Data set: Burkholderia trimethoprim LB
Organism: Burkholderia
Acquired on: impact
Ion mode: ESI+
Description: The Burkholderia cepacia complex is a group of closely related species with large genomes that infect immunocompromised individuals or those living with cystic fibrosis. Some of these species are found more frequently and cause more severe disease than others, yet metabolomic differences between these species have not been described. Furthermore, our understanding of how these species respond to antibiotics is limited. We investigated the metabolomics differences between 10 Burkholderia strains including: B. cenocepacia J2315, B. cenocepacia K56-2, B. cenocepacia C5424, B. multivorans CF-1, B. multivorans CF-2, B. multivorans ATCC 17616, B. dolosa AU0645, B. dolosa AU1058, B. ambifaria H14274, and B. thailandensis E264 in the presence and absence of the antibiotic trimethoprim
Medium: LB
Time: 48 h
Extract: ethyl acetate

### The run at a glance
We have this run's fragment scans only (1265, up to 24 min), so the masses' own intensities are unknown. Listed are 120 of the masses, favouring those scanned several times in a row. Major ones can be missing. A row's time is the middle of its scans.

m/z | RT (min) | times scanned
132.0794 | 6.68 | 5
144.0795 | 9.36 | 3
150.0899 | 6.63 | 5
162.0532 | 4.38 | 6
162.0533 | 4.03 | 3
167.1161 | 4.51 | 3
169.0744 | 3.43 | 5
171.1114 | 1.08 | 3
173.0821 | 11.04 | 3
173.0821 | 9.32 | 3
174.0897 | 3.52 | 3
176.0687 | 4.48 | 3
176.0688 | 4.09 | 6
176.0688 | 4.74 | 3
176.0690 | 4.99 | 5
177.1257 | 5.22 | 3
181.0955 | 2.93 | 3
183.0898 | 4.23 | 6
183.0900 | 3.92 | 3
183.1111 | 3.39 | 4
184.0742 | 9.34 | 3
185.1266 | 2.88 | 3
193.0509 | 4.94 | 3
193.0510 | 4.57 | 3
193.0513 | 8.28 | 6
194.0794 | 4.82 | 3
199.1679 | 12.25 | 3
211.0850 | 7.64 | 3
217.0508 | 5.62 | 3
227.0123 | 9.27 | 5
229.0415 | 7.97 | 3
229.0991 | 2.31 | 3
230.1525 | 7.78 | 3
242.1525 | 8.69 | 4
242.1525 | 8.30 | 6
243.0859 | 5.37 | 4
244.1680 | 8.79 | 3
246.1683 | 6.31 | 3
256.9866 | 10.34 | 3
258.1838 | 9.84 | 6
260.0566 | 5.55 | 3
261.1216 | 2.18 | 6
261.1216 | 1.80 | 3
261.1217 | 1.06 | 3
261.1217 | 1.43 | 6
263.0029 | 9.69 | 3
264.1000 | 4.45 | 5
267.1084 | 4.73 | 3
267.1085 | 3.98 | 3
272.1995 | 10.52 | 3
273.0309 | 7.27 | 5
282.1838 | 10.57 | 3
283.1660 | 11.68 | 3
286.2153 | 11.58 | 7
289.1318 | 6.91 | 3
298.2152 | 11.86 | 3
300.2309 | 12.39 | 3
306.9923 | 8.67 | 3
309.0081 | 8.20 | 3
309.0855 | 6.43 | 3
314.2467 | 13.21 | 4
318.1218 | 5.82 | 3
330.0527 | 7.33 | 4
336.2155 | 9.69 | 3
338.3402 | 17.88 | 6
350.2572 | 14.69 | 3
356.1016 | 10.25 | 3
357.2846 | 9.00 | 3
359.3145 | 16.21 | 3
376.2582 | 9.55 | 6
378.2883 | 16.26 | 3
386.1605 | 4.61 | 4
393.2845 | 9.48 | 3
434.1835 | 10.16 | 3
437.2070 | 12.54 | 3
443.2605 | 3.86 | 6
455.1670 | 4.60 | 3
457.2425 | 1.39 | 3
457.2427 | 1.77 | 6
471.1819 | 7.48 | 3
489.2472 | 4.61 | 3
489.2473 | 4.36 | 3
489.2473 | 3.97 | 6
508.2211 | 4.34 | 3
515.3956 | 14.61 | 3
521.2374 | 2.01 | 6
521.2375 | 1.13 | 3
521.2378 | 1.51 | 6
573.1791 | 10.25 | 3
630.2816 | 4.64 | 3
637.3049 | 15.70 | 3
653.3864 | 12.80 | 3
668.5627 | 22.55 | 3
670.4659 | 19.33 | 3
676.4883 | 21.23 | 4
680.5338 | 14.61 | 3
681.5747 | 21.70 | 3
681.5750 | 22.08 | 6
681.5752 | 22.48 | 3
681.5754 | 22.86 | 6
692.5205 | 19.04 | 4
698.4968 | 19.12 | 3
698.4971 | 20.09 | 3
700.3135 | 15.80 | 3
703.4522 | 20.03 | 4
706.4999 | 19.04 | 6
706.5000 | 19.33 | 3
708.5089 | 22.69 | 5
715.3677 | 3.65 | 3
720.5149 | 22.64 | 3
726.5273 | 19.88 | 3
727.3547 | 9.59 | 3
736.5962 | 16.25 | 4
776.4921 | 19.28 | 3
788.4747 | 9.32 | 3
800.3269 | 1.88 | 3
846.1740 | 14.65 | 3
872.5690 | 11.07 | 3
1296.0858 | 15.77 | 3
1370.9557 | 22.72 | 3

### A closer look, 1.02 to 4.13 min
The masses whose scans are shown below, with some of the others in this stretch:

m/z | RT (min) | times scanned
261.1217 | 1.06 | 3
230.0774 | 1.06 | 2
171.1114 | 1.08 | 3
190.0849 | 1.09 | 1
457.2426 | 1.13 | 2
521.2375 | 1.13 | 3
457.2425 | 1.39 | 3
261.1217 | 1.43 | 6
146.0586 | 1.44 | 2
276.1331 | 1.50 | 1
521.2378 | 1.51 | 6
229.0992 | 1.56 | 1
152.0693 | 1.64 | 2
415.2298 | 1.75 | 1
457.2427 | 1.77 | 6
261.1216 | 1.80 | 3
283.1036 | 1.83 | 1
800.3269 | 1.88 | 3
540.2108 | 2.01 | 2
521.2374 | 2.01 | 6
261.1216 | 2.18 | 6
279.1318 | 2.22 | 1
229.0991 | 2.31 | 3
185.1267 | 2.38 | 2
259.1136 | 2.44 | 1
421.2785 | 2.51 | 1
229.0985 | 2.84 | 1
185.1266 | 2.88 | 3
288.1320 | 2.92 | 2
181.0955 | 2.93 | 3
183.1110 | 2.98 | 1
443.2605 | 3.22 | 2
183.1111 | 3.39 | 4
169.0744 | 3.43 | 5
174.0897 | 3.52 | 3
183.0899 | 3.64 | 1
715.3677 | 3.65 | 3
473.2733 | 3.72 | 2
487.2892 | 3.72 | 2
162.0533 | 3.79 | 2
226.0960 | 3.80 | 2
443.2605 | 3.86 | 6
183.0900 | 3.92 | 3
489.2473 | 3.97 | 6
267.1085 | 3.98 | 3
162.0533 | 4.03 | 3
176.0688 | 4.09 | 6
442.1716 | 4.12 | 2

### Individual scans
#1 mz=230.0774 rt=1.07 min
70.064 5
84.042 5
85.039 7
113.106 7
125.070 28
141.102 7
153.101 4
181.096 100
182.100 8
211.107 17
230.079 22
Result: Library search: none. No confident formula. Low-mass fragments fit 113.106 C6H13N2+, 85.039 C3H5N2O+.

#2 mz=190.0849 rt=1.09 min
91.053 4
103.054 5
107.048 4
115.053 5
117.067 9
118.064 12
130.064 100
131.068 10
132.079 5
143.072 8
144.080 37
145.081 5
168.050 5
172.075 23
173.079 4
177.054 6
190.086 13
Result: Likely formula C11H11NO2 ([M+H]+, ion C11H12NO2+). Confidence 0.88. Likely class: Indoles and derivatives.
Candidates for C11H11NO2 [M+H]+, with the chance of each:
2-hydroxy-3-(1H-indol-3-yl)propanal, O=CC(O)Cc1c[nH]c2ccccc12: 25%
2-hydroxy-3-(1H-indol-2-yl)propanal, O=CC(O)Cc1cc2ccccc2[nH]1: 5%
not listed: 70%
Fragment ions:
190.086 C11H12NO2+ precursor
172.075 C11H10NO+ (H2O lost)
144.080 C10H10N+ (CH2O2 lost)
132.079 C9H10N+ (C2H2O2 lost)
130.064 C9H8N+ (C2H4O2 lost)
118.064 C8H8N+ (C3H4O2 lost)
115.053 C9H7+ (C2H5NO2 lost)
103.054 C8H7+ (C3H5NO2 lost)

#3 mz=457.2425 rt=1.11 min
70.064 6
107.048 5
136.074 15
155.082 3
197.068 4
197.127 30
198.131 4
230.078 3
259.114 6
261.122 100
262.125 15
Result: Tentatively Mabetailiamide, CC(C)C1NC(=O)C2CCCN2C(=O)C(Cc2ccc(O)cc2)NC(=O)C2CCCN2C1=O or a related isomer (C24H32N4O5, [M+H]+). Confidence 0.60. Likely class: Carboxylic acids and derivatives.
Fragment ions:
261.122 C14H17N2O3+ (C10H16N2O2 lost)
197.127 C10H17N2O2+
197.068 C12H9N2O+
136.074 C8H10NO+
107.048 C7H7O+
70.064 C4H8N+

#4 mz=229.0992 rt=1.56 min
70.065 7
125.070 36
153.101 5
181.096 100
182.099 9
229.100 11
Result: Tentatively cyclo(methionylpropyl), CSCCC1NC(=O)C2CCCN2C1=O or a related isomer (C10H16N2O2S, [M+H]+). Confidence 0.60.
Fragment ions:
229.100 C10H17N2O2S+ precursor
181.096 C9H13N2O2+ (CH4S lost)
153.101 C8H13N2O+ (C2H4OS lost)
125.070 C6H9N2O+ (C4H8OS lost)
70.065 C4H8N+ (C6H9NO2S lost)

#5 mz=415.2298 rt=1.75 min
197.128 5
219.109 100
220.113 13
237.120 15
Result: Ion formula probably C20H32N4NaO4+. Confidence 0.64.

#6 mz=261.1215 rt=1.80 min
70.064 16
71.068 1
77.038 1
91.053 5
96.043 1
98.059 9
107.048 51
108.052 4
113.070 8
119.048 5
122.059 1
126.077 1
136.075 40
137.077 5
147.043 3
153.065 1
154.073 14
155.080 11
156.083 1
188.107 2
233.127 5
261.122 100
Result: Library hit: cyclo(tyrosyl-prolyl); C14H16N2O3; [M+H]+; O=C1C(Cc2ccc(O)cc2)N=C(O)C2CCCN12.
Fragment ions:
261.122 C14H17N2O3+ precursor
233.127 C13H17N2O2+ (CO lost)
188.107 C12H14NO+ (C2H3NO2 lost)
155.080 C7H11N2O2+ (C7H6O lost)
153.065 C7H9N2O2+ (C7H8O lost)
147.043 C9H7O2+ (C5H10N2O lost)
136.075 C8H10NO+ tyrosine immonium
119.048 C8H7O+ (C6H10N2O2 lost)
113.070 C5H9N2O+ (C9H8O2 lost)
107.048 C7H7O+ hydroxybenzyl
98.059 C5H8NO+ (C9H9NO2 lost)
91.053 C7H7+ benzyl/tropylium
70.064 C4H8N+ pyrrolinium (proline/pyrrolidine immonium)

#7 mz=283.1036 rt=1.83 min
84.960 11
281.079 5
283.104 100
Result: Comes out with scan 6, and the two masses fit one molecule, C14H16N2O3, as [M+H]+ there and [M+Na]+ here. So this ion is probably C14H16N2NaO3+.

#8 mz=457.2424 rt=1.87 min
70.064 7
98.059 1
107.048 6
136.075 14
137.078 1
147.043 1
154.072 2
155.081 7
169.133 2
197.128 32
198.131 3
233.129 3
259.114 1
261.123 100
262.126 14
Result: Tentatively Mabetailiamide, CC(C)C1NC(=O)C2CCCN2C(=O)C(Cc2ccc(O)cc2)NC(=O)C2CCCN2C1=O or a related isomer (C24H32N4O5, [M+H]+). Confidence 0.60.
Fragment ions:
261.123 C14H17N2O3+ (C10H16N2O2 lost)
197.128 C10H17N2O2+
155.081 C7H11N2O2+
136.075 C8H10NO+
107.048 C7H7O+
70.064 C4H8N+

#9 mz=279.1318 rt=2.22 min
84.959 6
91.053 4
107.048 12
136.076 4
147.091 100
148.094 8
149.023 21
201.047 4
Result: [M+H]+ of C14H18N2O4; best candidate, uncertain: alpha-ribazole, Cc1cc2ncn(C3OC(CO)C(O)C3O)c2cc1C. A better scan would help confirm this. Confidence 0.68.
Candidates for C14H18N2O4 [M+H]+, with the chance of each:
alpha-ribazole, Cc1cc2ncn(C3OC(CO)C(O)C3O)c2cc1C: 68%
not listed: 32%
Fragment ions:
149.023 C8H5O3+ (C6H14N2O lost)
147.091 C9H11N2+ (C5H8O4 lost)
107.048 C7H7O+ (C7H12N2O3 lost)
91.053 C7H7+ (C7H12N2O4 lost)

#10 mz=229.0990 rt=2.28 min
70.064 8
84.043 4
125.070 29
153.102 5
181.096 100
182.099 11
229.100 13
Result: Tentatively cyclo(methionylpropyl), CSCCC1NC(=O)C2CCCN2C1=O or a related isomer (C10H16N2O2S, [M+H]+). Confidence 0.60.
Fragment ions:
229.100 C10H17N2O2S+ precursor
181.096 C9H13N2O2+ (CH4S lost)
153.102 C8H13N2O+ (C2H4OS lost)
125.070 C6H9N2O+ (C4H8OS lost)
70.064 C4H8N+ (C6H9NO2S lost)

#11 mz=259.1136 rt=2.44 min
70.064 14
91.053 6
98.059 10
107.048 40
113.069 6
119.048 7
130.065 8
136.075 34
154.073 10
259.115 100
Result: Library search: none. No confident formula. Low-mass fragments fit 70.064 C4H8N+. Commonly read as 70.064 (proline immonium), though other structures fit.

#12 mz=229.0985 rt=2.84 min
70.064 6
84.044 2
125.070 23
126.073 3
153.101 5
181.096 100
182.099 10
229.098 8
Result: Tentatively cyclo(methionylpropyl), CSCCC1NC(=O)C2CCCN2C1=O or a related isomer (C10H16N2O2S, [M+H]+). Confidence 0.60.
Fragment ions:
229.098 C10H17N2O2S+ precursor
181.096 C9H13N2O2+ (CH4S lost)
153.101 C8H13N2O+ (C2H4OS lost)
125.070 C6H9N2O+ (C4H8OS lost)
70.064 C4H8N+ (C6H9NO2S lost)

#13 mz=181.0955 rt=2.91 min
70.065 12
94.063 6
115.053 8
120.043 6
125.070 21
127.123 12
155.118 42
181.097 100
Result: Ion formula C9H13N2O2+; adduct and structure open.

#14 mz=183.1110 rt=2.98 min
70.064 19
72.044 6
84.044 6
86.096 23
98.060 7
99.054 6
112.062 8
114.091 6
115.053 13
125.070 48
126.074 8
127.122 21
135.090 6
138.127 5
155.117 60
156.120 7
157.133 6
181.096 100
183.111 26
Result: Likely formula C9H14N2O2 ([M+H]+, ion C9H15N2O2+). Confidence 0.90.
Fragment ions:
183.111 C9H15N2O2+ precursor
155.117 C8H15N2O+ (CO lost)
135.090 C8H11N2+ (CH4O2 lost)
127.122 C7H15N2+ (C2O2 lost)
125.070 C6H9N2O+ (C3H6O lost)
114.091 C6H12NO+ (C3H3NO lost)
99.054 C4H7N2O+ (C5H8O lost)
98.060 C5H8NO+ (C4H7NO lost)
86.096 C5H12N+ (C4H3NO2 lost)
84.044 C4H6NO+ (C5H9NO lost)
72.044 C3H6NO+ (C6H9NO lost)
70.064 C4H8N+ (C5H7NO2 lost)

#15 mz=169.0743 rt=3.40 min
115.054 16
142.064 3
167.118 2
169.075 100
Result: [M+H]+ of C11H8N2; best candidate, uncertain: Norharman, c1ccc2c(c1)[nH]c1cnccc12. Confidence 0.55.
Candidates for C11H8N2 [M+H]+, with the chance of each:
Norharman, c1ccc2c(c1)[nH]c1cnccc12: 55%
5-Carboline, c1ccc2c(c1)[nH]c1ccncc12: 4%
not listed: 41%
Fragment ions:
169.075 C11H9N2+ precursor
142.064 C10H8N+ (HCN lost)
115.054 C9H7+ (C2H2N2 lost)

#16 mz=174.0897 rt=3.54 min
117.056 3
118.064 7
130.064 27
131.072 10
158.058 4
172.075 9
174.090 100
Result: Likely formula C11H11NO ([M+H]+, ion C11H12NO+). A better scan would help confirm this. Confidence 0.78.
Fragment ions:
174.090 C11H12NO+ precursor
158.058 C10H8NO+ (CH4 lost)
130.064 C9H8N+ (C2H4O lost)
118.064 C8H8N+ (C3H4O lost)

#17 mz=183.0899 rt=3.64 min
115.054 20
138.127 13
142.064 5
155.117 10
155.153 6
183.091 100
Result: Likely formula C12H10N2 ([M+H]+, ion C12H11N2+).

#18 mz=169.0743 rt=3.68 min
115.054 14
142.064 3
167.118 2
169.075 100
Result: [M+H]+ of C11H8N2; best candidate, uncertain: Norharman, c1ccc2c(c1)[nH]c1cnccc12. Confidence 0.55. Likely class: Indoles and derivatives.
Candidates for C11H8N2 [M+H]+, with the chance of each:
Norharman, c1ccc2c(c1)[nH]c1cnccc12: 55%
5-Carboline, c1ccc2c(c1)[nH]c1ccncc12: 4%
not listed: 41%
Fragment ions:
169.075 C11H9N2+ precursor
142.064 C10H8N+ (HCN lost)
115.054 C9H7+ (C2H2N2 lost)

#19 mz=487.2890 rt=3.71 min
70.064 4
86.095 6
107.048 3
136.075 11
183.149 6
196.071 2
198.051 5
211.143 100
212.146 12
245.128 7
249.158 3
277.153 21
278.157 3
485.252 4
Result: Ion formula probably C26H39N4O5+. Another ion of the same compound would help confirm this. Confidence 0.86.
Fragment ions:
277.153 C15H21N2O3+
245.128 C14H17N2O2+
211.143 C11H19N2O2+
183.149 C10H19N2O+
136.075 C8H10NO+
86.095 C5H12N+

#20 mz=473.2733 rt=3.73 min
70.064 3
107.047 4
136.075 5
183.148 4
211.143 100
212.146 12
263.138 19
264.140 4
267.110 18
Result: Ion formula probably C25H37N4O5+. Another ion of the same compound would help confirm this. Confidence 0.73.
Fragment ions:
263.138 C14H19N2O3+
211.143 C11H19N2O2+
183.148 C10H19N2O+
136.075 C8H10NO+

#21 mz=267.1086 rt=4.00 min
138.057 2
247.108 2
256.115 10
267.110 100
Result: Ion formula probably C14H16N2NaO2+. Another ion of the same compound would help confirm this.

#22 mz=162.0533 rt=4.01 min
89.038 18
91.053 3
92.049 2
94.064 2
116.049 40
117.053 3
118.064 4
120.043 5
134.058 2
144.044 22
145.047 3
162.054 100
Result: Likely formula C9H7NO2 ([M+H]+, ion C9H8NO2+). Confidence 1.00. Likely class: Quinolines and derivatives.
Fragment ions:
162.054 C9H8NO2+ precursor
144.044 C9H6NO+ (H2O lost)
134.058 C8H8NO+ (CO lost)
120.043 C7H6NO+ (C2H2O lost)
118.064 C8H8N+ (CO2 lost)
116.049 C8H6N+ (CH2O2 lost)
92.049 C6H6N+ (C3H2O2 lost)
91.053 C7H7+ (C2HNO2 lost)
89.038 C7H5+ (C2H3NO2 lost)

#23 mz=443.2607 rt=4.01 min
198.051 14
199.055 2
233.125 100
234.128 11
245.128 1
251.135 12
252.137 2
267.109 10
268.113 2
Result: Ion formula C22H36N4NaO4+; adduct and structure open. Confidence 0.97.

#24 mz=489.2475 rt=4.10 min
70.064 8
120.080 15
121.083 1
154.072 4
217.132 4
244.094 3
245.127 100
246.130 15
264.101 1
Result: Ion formula C28H33N4O4+; adduct and structure open. Confidence 1.00.
Fragment ions:
245.127 C14H17N2O2+
217.132 C13H17N2O+
120.080 C8H10N+
70.064 C4H8N+

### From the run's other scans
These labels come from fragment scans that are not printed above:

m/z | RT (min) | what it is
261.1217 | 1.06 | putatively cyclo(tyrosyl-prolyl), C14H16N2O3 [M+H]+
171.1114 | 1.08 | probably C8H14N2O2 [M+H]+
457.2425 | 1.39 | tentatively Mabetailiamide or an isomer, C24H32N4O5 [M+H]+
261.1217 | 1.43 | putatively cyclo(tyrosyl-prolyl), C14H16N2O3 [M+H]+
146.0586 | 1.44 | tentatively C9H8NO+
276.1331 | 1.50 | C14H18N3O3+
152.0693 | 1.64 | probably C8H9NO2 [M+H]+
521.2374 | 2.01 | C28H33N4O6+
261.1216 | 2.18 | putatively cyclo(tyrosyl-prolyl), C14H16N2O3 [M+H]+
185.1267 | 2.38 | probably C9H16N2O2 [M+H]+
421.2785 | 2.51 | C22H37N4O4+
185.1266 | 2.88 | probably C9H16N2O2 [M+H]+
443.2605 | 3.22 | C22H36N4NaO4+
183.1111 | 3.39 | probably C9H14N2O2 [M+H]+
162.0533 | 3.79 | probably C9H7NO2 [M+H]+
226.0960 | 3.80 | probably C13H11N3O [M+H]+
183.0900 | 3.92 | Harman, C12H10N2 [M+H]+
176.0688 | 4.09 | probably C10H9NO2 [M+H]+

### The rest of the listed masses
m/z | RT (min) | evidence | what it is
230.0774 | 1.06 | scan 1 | unknown
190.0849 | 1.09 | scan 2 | probably C11H11NO2 [M+H]+
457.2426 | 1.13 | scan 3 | tentatively Mabetailiamide or an isomer, C24H32N4O5 [M+H]+
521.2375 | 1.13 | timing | probably [2M+H]+ of the molecule that gives 261.1217 (putatively cyclo(tyrosyl-prolyl))
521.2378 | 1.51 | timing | probably [2M+H]+ of the molecule that gives 261.1217 (putatively cyclo(tyrosyl-prolyl))
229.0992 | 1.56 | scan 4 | tentatively cyclo(methionylpropyl) or an isomer, C10H16N2O2S [M+H]+
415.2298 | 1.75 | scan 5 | tentatively C20H32N4NaO4+
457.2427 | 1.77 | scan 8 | tentatively Mabetailiamide or an isomer, C24H32N4O5 [M+H]+
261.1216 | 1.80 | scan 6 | putatively cyclo(tyrosyl-prolyl), C14H16N2O3 [M+H]+
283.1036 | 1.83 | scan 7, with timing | probably [M+Na]+ of the molecule that gives 261.1216 (putatively cyclo(tyrosyl-prolyl))
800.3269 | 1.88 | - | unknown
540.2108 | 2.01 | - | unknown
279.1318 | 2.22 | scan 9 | tentatively alpha-ribazole, C14H18N2O4 [M+H]+
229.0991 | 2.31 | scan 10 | tentatively cyclo(methionylpropyl) or an isomer, C10H16N2O2S [M+H]+
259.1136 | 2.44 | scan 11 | unknown
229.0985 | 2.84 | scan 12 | tentatively cyclo(methionylpropyl) or an isomer, C10H16N2O2S [M+H]+
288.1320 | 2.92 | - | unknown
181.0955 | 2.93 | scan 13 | probably C9H13N2O2+
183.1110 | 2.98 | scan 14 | probably C9H14N2O2 [M+H]+
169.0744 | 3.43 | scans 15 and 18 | tentatively Norharman, C11H8N2 [M+H]+
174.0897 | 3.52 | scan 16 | probably C11H11NO [M+H]+
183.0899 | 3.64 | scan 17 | probably C12H10N2 [M+H]+
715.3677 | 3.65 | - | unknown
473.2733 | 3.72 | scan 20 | tentatively C25H37N4O5+
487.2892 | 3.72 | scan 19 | tentatively C26H39N4O5+
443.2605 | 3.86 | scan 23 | C22H36N4NaO4+
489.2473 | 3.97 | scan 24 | C28H33N4O4+
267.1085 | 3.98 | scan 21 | tentatively C14H16N2NaO2+
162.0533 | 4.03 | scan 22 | probably C9H7NO2 [M+H]+
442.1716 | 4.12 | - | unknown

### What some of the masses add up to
- At 1.06 min, 2 masses probably come from one molecule, putatively cyclo(tyrosyl-prolyl) (C14H16N2O3): 261.1217 [M+H]+ and 521.2375 [2M+H]+.
- At 1.43 min, 2 masses probably come from one molecule, putatively cyclo(tyrosyl-prolyl) (C14H16N2O3): 261.1217 [M+H]+ and 521.2378 [2M+H]+.
- At 1.80 min, 2 masses probably come from one molecule, putatively cyclo(tyrosyl-prolyl) (C14H16N2O3): 261.1216 [M+H]+ and 283.1036 [M+Na]+.